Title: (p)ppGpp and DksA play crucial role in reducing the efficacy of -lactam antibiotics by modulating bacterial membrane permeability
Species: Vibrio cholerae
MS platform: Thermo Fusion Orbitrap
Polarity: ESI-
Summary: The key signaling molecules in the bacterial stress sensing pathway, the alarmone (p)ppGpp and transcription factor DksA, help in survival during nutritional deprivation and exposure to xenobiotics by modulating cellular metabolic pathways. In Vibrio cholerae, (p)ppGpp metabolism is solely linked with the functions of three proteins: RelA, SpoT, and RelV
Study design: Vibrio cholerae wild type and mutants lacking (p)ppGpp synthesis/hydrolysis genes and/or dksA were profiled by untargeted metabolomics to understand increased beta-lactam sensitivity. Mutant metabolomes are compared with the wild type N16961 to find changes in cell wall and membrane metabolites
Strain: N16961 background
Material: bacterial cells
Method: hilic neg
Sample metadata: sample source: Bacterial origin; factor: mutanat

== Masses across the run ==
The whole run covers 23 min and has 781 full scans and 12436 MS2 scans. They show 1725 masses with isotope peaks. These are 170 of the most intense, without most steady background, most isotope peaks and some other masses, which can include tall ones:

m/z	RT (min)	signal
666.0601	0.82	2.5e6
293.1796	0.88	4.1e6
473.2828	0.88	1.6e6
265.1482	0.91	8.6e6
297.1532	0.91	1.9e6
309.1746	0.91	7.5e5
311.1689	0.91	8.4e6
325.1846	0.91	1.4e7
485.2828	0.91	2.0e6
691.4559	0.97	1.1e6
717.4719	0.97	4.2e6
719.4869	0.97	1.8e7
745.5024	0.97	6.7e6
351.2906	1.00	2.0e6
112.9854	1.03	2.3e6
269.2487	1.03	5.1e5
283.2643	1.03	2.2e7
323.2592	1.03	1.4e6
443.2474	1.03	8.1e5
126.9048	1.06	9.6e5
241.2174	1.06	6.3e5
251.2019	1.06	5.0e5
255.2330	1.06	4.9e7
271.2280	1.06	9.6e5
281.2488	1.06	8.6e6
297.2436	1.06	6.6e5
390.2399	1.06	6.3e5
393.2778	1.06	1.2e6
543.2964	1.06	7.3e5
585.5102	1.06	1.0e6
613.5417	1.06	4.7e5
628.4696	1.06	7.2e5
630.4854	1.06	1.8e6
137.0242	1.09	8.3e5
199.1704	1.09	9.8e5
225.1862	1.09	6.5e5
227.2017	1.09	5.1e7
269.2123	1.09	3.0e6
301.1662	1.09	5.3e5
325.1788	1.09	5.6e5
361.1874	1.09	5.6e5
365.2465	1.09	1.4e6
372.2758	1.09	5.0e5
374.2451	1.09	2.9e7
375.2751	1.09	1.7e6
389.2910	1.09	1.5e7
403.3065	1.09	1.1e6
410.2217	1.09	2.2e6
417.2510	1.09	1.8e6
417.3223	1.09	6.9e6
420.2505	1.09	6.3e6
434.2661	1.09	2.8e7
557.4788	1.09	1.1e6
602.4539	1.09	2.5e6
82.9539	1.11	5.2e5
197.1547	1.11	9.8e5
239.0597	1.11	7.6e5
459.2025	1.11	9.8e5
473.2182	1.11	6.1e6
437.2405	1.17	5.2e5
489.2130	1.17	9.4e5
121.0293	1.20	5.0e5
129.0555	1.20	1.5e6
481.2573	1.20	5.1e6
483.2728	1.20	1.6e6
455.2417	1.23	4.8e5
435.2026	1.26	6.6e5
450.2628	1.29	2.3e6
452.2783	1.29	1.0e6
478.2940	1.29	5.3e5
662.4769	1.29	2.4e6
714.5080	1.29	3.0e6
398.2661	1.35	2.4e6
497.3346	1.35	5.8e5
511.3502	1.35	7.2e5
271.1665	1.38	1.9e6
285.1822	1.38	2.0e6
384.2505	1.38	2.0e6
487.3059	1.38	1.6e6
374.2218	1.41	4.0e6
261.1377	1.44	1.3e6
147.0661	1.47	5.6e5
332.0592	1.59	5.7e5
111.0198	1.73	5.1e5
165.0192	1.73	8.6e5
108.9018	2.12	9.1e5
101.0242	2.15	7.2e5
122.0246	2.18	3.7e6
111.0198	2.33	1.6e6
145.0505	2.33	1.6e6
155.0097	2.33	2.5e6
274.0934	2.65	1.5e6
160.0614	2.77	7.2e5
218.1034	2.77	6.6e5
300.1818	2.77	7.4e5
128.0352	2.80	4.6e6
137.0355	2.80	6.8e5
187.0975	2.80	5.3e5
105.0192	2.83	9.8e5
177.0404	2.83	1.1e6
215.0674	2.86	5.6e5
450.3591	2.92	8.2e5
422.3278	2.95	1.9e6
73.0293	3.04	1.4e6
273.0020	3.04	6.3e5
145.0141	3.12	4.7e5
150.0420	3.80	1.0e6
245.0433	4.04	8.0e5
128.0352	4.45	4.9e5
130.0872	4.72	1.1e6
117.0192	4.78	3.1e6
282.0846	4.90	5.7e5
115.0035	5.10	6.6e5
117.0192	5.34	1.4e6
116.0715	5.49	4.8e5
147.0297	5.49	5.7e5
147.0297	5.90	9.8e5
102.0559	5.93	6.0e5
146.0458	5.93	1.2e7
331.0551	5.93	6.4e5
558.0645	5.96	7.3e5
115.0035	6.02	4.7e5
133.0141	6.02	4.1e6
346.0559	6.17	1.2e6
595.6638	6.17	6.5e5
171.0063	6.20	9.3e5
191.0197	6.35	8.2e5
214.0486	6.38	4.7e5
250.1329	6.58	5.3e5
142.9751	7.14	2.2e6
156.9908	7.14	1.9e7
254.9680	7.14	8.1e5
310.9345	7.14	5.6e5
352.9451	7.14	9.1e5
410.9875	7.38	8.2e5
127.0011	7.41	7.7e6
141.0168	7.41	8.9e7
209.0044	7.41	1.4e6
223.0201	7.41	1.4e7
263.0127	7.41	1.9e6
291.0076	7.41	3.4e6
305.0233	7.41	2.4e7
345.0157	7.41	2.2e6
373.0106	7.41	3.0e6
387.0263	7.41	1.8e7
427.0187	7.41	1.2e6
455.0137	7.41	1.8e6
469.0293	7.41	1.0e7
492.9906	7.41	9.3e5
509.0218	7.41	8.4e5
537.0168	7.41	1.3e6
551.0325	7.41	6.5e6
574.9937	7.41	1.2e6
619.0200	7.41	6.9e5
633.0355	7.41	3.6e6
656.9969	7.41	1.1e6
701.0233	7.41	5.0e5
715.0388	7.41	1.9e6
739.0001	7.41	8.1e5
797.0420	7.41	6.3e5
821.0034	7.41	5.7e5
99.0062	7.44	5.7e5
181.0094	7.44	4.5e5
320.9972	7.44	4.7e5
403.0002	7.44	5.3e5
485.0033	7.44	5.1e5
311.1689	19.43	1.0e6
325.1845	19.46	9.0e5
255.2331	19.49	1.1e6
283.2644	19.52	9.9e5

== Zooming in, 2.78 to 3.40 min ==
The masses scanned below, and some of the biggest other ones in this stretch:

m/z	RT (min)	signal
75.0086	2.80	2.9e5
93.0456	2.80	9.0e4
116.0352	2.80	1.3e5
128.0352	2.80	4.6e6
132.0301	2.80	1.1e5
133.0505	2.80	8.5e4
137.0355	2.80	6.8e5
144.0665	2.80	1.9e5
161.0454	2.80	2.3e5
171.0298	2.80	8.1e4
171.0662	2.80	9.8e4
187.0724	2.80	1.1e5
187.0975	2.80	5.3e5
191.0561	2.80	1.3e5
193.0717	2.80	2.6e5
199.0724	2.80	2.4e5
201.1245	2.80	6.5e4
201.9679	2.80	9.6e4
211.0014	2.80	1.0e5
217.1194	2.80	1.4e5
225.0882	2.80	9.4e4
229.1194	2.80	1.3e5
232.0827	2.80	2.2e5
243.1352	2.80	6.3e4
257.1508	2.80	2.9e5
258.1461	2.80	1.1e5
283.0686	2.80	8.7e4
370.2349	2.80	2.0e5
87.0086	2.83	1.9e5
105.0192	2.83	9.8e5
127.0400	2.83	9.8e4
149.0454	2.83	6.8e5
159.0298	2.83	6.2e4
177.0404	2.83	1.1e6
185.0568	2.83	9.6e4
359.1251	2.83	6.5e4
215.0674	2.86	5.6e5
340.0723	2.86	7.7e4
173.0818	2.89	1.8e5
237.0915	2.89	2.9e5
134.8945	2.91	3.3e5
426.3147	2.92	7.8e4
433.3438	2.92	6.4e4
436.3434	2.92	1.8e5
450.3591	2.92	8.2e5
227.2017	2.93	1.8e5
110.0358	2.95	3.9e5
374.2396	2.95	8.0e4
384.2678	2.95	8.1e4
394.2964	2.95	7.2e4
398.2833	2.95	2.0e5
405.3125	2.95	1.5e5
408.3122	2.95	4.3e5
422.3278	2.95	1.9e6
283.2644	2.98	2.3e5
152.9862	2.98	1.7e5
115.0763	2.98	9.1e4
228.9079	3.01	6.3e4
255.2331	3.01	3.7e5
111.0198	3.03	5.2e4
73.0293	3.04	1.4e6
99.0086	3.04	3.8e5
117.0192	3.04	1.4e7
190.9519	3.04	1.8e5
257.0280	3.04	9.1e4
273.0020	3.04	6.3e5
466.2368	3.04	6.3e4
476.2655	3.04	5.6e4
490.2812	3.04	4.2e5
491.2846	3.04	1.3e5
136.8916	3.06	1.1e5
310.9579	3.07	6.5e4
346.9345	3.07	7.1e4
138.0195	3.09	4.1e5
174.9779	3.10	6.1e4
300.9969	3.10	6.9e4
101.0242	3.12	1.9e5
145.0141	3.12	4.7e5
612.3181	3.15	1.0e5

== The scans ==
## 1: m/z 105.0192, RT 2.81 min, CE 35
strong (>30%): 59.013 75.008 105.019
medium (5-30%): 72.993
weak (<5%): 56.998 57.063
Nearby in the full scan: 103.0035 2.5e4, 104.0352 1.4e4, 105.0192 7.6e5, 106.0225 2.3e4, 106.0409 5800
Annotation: The ion is C3H5O4-. Confidence 1.00.
Fragment ions:
59.013: C2H3O2-
72.993: C2HO3-
75.008: C2H3O3-
105.019: precursor

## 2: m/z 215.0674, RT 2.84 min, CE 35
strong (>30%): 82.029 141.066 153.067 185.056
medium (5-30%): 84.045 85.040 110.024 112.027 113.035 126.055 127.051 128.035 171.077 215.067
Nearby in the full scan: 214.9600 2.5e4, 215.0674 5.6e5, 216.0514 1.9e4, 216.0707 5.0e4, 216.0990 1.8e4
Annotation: The ion is C8H11N2O5-. Confidence 1.00. Class: Carboxylic acids and derivatives.
Fragment ions:
82.029: C4H4NO-
84.045: C4H6NO-
85.040: C3H5N2O-
110.024: C5H4NO2-
113.035: C4H5N2O2-
126.055: C6H8NO2-
127.051: C5H7N2O2-
128.035: C5H6NO3-
141.066: C6H9N2O2-
153.067: C7H9N2O2-
171.077: C7H11N2O3-
185.056: C7H9N2O4-
215.067: precursor

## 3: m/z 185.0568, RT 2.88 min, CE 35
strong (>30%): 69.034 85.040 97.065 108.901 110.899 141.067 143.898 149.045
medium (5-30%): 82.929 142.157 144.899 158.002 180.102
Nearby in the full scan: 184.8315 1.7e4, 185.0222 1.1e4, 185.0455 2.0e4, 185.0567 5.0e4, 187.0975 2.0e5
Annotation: Elutes with scan 2, which has this ion among its fragments, so it may be a piece broken off in the ion source. From this scan alone: C7H9N2O4-; most likely C7H10N2O4 as [M-H]-. No structure assigned. Much of the strong signal is not assigned to this ion. The spectrum may be mixed.

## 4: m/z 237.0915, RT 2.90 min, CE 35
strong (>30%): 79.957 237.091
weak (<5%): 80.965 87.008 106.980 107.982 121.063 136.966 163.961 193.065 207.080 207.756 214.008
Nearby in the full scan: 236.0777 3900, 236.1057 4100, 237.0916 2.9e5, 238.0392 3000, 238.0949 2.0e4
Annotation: [M-H]-, C8H18N2O4S, O=S(=O)(O)CCN1CCN(CCO)CC1, 4-(2-Hydroxyethyl)-1-piperazineethanesulfonic acid [level 2].
Fragment ions:
80.965: HO3S-
106.980: C2H3O3S-
193.065: C6H13N2O3S-
207.080: C7H15N2O3S-
237.091: precursor

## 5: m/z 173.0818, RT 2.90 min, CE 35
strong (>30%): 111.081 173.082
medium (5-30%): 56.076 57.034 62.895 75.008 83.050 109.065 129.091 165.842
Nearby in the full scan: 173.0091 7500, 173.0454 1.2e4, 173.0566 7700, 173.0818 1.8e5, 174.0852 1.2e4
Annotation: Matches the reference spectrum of Suberic acid. Formula C8H14O4, ion [M-H]-, structure C(CCCC(=O)O)CCC(=O)O. In shorthand, FA 8:1;O2.
Fragment ions:
57.034: C3H5O-
83.050: C5H7O-
109.065: C7H9O-
111.081: C7H11O-
129.091: C7H13O2-
173.082: precursor

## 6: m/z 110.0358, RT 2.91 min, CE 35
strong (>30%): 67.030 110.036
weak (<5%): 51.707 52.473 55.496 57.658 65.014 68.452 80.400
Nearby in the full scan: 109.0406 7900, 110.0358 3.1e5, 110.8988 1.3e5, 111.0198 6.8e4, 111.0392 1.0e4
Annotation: C4H4N3O-; most likely C4H5N3O as [M-H]-. No structure assigned. Confidence 0.96.
Structure candidates for C4H5N3O [M-H]-, most likely first:
Cytosine, N=c1ccnc(O)[nH]1, p=0.15
Isocytosine, Nc1nc(=O)cc[nH]1, p=0.08
none of these, p=0.77
Fragment ions:
65.014: C3HN2-
67.030: C3H3N2-
110.036: precursor

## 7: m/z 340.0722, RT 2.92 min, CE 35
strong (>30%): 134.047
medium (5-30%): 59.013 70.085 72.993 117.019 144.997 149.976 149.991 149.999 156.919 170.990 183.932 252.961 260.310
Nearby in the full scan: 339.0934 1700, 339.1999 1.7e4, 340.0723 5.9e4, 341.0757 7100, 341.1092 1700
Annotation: Unknown.

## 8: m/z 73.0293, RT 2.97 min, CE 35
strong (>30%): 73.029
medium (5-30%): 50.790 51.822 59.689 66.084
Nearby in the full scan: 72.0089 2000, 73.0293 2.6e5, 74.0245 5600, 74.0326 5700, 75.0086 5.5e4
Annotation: Ion formula probably C3H5O2-. Possibly formed in the source.

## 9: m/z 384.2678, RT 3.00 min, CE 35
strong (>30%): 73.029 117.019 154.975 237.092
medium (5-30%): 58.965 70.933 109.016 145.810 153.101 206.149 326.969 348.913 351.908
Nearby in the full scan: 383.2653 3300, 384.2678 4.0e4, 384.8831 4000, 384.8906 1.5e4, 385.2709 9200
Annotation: Not annotated.

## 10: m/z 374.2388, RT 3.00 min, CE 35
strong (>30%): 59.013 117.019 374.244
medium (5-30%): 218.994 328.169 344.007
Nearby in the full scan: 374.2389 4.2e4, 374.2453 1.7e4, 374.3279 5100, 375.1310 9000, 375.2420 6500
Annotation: Unknown.

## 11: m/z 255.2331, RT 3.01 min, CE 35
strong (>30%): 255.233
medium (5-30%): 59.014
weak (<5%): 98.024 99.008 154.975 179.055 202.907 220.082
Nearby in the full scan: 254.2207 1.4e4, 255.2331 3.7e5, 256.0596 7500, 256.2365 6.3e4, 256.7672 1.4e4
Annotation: The ion is C16H31O2-.

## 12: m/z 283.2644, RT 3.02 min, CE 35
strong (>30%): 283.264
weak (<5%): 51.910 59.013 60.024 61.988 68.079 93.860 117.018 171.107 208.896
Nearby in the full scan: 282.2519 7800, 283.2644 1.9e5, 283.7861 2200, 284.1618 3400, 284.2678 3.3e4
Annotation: Ion formula probably C18H35O2-.

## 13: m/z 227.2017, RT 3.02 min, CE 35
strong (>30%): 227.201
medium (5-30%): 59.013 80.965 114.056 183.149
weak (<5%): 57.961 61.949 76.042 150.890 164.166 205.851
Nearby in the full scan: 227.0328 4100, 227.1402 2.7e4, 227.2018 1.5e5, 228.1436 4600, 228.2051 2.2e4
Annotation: The ion is C14H27O2-.

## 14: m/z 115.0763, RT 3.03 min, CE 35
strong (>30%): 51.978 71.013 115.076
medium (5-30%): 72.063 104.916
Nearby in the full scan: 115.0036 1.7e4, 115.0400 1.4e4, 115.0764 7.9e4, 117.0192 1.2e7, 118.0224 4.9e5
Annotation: C6H11O2-; most likely C6H12O2 as [M-H]-. No structure assigned.

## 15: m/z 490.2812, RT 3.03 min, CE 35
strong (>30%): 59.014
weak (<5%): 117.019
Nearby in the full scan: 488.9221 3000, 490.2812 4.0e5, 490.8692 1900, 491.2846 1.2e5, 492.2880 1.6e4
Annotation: Ion formula probably C27H40NO7-. Confidence 0.59.
Fragment ions:
59.014: C2H3O2-

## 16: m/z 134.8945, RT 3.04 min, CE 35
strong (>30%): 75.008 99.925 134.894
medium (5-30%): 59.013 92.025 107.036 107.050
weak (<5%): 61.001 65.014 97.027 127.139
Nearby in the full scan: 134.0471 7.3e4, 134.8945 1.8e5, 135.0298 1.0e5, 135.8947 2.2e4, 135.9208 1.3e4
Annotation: No confident match or formula.

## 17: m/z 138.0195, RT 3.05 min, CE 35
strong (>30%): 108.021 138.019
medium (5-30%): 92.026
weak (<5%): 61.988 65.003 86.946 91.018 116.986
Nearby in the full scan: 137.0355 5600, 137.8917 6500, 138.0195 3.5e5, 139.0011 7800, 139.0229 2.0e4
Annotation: C6H4NO3-; most likely C6H5NO3 as [M-H]-. No structure assigned.

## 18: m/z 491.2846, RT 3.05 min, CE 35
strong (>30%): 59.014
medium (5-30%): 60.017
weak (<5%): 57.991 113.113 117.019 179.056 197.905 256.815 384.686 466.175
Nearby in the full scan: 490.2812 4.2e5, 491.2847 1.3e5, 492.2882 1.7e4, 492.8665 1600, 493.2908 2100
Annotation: Tentative formulas, best first: C24H43O10- 0.35.

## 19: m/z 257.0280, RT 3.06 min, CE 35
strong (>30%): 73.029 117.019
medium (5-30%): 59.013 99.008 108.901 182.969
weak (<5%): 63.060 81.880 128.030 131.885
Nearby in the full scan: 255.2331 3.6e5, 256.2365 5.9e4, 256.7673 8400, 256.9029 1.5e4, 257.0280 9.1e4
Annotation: Unassigned.

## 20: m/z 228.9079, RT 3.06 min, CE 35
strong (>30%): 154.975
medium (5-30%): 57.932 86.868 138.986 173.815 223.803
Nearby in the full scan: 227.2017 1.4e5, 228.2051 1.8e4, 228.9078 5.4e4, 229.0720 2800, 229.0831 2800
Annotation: Reads as inorganic or metal-containing ion. Confidence 0.65.

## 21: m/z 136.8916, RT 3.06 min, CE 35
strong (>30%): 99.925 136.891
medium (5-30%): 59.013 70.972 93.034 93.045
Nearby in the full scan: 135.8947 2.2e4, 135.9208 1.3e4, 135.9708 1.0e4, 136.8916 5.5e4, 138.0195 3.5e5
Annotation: No annotation.

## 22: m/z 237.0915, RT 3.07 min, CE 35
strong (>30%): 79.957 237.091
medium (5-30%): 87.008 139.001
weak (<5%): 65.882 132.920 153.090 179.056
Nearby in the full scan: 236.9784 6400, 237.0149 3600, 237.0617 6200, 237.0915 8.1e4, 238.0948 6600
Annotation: C8H17N2O4S-; most likely C8H18N2O4S as [M-H]-. No structure assigned. This scan alone may not settle the call. Confidence 0.87.
Structure candidates for C8H18N2O4S [M-H]-, most likely first:
4-(2-Hydroxyethyl)-1-piperazineethanesulfonic acid, O=S(=O)(O)CCN1CCN(CCO)CC1, p=0.21
Valiltramiprosate, CC(C)C(N)C(=O)NCCCS(=O)(=O)O, p=0.04
none of these, p=0.75
Fragment ions:
87.008: C3H3O3-
237.091: precursor

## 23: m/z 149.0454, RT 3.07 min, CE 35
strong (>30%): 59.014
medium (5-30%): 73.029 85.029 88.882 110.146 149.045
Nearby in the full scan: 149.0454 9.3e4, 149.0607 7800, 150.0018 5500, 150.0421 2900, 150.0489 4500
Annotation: C5H9O5-; most likely C5H10O5 as [M-H]-. No structure assigned. Confidence 0.90.
Structure candidates for C5H10O5 [M-H]-, most likely first:
6-methyl-1,3-dioxane-2,4,5-triol, CC1OC(O)OC(O)C1O, p=0.18
none of these, p=0.82
Fragment ions:
59.014: C2H3O2-
73.029: C3H5O2-
85.029: C4H5O2-
149.045: precursor

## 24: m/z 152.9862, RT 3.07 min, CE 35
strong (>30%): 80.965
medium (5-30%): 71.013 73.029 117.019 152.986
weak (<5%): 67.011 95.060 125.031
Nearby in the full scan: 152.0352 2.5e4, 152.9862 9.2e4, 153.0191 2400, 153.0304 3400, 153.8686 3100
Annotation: C3H5O5S-; most likely C3H6O5S as [M-H]-. No structure assigned. Confidence 0.89.
Structure candidates for C3H6O5S [M-H]-, most likely first:
3-Sulfopropanoic acid, O=C(O)CCS(=O)(=O)O, p=0.16
2-oxopropyl hydrogen sulfate, CC(=O)COS(=O)(=O)O, p=0.10
1,1-dihydroxyprop-2-ene-1-sulfonic acid, C=CC(O)(O)S(=O)(=O)O, p=0.08
3-sulfolactaldehyde, O=CC(O)CS(=O)(=O)O, p=0.04
none of these, p=0.62
Fragment ions:
71.013: C3H3O2-
73.029: C3H5O2-
80.965: HO3S-
152.986: precursor

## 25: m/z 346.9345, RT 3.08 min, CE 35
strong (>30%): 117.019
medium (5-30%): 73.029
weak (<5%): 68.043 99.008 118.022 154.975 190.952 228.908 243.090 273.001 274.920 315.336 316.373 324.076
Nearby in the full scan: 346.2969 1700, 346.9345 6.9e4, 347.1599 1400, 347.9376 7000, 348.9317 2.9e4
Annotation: Tentative formulas, best first: C4H10ClO12P2- 0.09.

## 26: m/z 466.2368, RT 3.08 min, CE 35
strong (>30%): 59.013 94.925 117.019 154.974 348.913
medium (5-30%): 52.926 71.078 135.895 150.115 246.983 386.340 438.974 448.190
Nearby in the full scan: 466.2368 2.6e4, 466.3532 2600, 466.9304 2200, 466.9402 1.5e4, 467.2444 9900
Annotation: Elutes with scan 15, and the two masses fit one molecule, C25H37NO5, as [M+CH3COO]- there and [M+Cl]- here. Without that clue: Not annotated.

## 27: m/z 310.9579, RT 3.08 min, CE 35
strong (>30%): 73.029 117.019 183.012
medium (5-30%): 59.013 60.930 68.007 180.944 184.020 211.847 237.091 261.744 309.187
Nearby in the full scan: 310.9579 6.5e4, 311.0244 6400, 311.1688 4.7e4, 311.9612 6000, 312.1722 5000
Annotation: Not annotated.

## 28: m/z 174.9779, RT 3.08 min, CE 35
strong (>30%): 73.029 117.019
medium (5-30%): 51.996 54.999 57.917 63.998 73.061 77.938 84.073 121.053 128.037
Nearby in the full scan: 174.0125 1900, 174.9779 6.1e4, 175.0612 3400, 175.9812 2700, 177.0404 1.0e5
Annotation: The ion is C3H5NaO5P-. Another ion of the same compound would help confirm this. Much of the strong signal is not assigned to this ion.

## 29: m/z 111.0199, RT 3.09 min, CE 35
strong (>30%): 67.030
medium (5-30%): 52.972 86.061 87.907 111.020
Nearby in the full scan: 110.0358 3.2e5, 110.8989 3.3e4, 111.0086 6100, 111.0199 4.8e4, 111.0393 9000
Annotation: C4H3N2O2-; most likely C4H4N2O2 as [M-H]-. No structure assigned. Confidence 0.98.
Structure candidates for C4H4N2O2 [M-H]-, most likely first:
Uracil, O=c1cc[nH]c(=O)[nH]1, p=0.26
3H-imidazole-4-carboxylic acid, O=C(O)c1c[nH]cn1, p=0.09
1H-pyrazole-5-carboxylic acid, O=C(O)c1cc[nH]n1, p=0.07
none of these, p=0.58
Fragment ions:
67.030: C3H3N2-
111.020: precursor

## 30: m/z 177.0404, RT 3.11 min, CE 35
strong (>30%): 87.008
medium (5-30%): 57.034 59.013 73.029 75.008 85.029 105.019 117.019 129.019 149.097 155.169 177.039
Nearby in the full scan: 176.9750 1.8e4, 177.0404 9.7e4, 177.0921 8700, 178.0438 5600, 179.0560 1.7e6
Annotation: Level 3: C6H10O6 | [M-H]- | 2-keto-3-deoxy-d-gluconic acid or isomer | O=C(O)C(=O)CC(O)C(O)CO. Belongs to Keto acids and derivatives.
Fragment ions:
57.034: C3H5O-
59.013: C2H3O2-
73.029: C3H5O2-
85.029: C4H5O2-
87.008: C3H3O3-
129.019: C5H5O4-
177.039: precursor

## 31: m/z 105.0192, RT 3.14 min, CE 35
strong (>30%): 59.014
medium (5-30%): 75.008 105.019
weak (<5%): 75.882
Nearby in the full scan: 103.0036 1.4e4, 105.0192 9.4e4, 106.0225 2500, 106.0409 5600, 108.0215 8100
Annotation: Elutes with scan 30, which has this ion among its fragments, so it may be a piece broken off in the ion source. From this scan alone: The ion is C3H5O4-. Confidence 1.00.
Fragment ions:
59.014: C2H3O2-
75.008: C2H3O3-
105.019: precursor

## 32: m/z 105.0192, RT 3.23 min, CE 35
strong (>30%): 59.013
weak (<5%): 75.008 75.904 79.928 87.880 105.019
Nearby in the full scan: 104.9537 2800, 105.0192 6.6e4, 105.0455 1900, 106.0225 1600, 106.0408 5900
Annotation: Elutes with scan 30, whose fragments include this mass, so it may be a piece broken off in the ion source. From this scan alone: The ion is C3H5O4-. Confidence 1.00.
Fragment ions:
59.013: C2H3O2-
105.019: precursor

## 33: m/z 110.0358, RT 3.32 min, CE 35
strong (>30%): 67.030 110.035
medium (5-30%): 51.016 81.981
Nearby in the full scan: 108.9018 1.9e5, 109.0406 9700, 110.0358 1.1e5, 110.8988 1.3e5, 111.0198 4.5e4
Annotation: C4H4N3O-; most likely C4H5N3O as [M-H]-. No structure assigned. Confidence 0.90.
Fragment ions:
67.030: C3H3N2-
110.035: precursor

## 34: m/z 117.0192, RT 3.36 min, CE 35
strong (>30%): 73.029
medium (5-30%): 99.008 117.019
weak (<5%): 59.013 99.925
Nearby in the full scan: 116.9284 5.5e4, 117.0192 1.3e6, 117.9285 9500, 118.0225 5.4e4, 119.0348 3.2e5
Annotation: C4H5O4-; most likely C4H6O4 as [M-H]-. No structure assigned. Confidence 0.99.
Structure candidates for C4H6O4 [M-H]-, most likely first:
Succinic acid, O=C(O)CCC(=O)O, p=0.36
none of these, p=0.64
Fragment ions:
73.029: C3H5O2-
99.008: C4H3O3-
117.019: precursor

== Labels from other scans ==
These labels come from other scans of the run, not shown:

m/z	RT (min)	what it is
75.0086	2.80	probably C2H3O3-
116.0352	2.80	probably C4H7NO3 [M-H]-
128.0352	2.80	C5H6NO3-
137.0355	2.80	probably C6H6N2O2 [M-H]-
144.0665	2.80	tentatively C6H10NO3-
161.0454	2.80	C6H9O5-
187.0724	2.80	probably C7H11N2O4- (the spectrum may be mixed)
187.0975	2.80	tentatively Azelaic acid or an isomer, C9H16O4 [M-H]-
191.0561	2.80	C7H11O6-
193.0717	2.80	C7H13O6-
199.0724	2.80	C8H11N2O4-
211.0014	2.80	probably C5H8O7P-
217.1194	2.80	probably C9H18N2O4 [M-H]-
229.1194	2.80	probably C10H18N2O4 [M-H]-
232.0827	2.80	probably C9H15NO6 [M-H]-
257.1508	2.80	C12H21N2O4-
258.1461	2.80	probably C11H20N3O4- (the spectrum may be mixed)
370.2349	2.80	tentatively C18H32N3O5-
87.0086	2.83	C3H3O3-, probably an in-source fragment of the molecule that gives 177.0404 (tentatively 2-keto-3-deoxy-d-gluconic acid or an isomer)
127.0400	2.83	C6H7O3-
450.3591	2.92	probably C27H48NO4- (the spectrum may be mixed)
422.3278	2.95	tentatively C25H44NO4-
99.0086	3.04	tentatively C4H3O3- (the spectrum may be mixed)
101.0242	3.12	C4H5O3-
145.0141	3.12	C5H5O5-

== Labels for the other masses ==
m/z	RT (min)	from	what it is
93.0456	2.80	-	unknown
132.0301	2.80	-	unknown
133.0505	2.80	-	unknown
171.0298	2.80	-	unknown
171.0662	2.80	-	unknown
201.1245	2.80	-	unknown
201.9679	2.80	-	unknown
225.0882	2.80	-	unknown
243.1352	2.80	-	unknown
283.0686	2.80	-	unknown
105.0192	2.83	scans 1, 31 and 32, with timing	C3H5O4-, probably an in-source fragment of the molecule that gives 177.0404 (tentatively 2-keto-3-deoxy-d-gluconic acid or an isomer)
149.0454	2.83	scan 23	probably C5H10O5 [M-H]-
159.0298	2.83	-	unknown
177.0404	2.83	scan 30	tentatively 2-keto-3-deoxy-d-gluconic acid or an isomer, C6H10O6 [M-H]-
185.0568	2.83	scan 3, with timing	C7H9N2O4-, probably an in-source fragment of the molecule that gives 215.0674 (C8H11N2O5-)
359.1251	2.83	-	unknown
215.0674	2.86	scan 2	C8H11N2O5-
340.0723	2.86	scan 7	unknown
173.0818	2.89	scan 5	putatively Suberic acid, C8H14O4 [M-H]-
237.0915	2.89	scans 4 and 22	putatively 4-(2-Hydroxyethyl)-1-piperazineethanesulfonic acid, C8H18N2O4S [M-H]-, usually a lab contaminant
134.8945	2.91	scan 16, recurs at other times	unknown (perhaps background, or a peak's tail)
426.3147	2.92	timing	probably [M+Cl]- of the molecule that gives 450.3591 (C25H45NO2)
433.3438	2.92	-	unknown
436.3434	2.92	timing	probably [M+HCOO]- of the molecule that gives 450.3591 (C25H45NO2)
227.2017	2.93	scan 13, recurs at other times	probably C14H27O2- (perhaps background, or a peak's tail)
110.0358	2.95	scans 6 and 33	probably C4H5N3O [M-H]-
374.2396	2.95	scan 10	unknown
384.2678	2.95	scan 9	unknown
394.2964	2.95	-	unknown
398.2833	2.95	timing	probably [M+Cl]- of the molecule that gives 422.3278 (tentatively C23H41NO2)
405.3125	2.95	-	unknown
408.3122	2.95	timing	probably [M+HCOO]- of the molecule that gives 422.3278 (tentatively C23H41NO2)
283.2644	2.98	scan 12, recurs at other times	tentatively C18H35O2- (perhaps background, or a peak's tail)
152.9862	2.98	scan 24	probably C3H6O5S [M-H]-
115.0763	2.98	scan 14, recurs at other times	probably C6H12O2 [M-H]- (perhaps background, or a peak's tail)
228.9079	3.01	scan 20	probably an inorganic or metal-containing ion
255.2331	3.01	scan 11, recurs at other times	probably C16H31O2- (perhaps background, or a peak's tail)
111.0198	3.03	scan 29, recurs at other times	probably C4H4N2O2 [M-H]- (perhaps background, or a peak's tail)
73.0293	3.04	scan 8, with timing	C3H5O2-, probably an in-source fragment of the molecule that gives 117.0192 (C4H6O4)
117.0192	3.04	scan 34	probably C4H6O4 [M-H]-
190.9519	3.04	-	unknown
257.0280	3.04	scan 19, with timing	probably [2M+Na-2H]- of the molecule that gives 117.0192 (C4H6O4)
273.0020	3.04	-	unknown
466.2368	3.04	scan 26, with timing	probably [M+Cl]- of the molecule that gives 490.2812 (tentatively C25H37NO5)
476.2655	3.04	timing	probably [M+HCOO]- of the molecule that gives 490.2812 (tentatively C25H37NO5)
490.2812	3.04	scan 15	tentatively C27H40NO7-, which with 476.2655 and 466.2368 fits [M+CH3COO]- of C25H37NO5
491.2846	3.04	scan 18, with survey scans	probably an isotope peak of 490.2812
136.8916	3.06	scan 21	unknown
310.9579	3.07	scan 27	unknown
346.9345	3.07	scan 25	unknown
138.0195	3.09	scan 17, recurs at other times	probably C6H5NO3 [M-H]- (perhaps background, or a peak's tail)
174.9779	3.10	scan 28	probably C3H5NaO5P- (the spectrum may be mixed)
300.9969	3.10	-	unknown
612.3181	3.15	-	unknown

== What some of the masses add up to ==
- At 2.83 min, 3 masses probably come from one molecule, tentatively 2-keto-3-deoxy-d-gluconic acid or an isomer (C6H10O6): 177.0404 [M-H]-, 87.0086 fragment and 105.0192 fragment.
- At 2.92 min, 3 masses probably come from one molecule, C25H45NO2: 450.3591 [M+CH3COO]-, 436.3434 [M+HCOO]- and 426.3147 [M+Cl]-.
- At 2.95 min, 3 masses probably come from one molecule, C23H41NO2: 422.3278 [M+CH3COO]-, 408.3122 [M+HCOO]- and 398.2833 [M+Cl]-.
- At 3.04 min, 3 masses probably come from one molecule, C4H6O4: 117.0192 [M-H]-, 257.0280 [2M+Na-2H]- and 73.0293 fragment.
- At 3.04 min, 3 masses probably come from one molecule, C25H37NO5: 490.2812 [M+CH3COO]-, 476.2655 [M+HCOO]- and 466.2368 [M+Cl]-.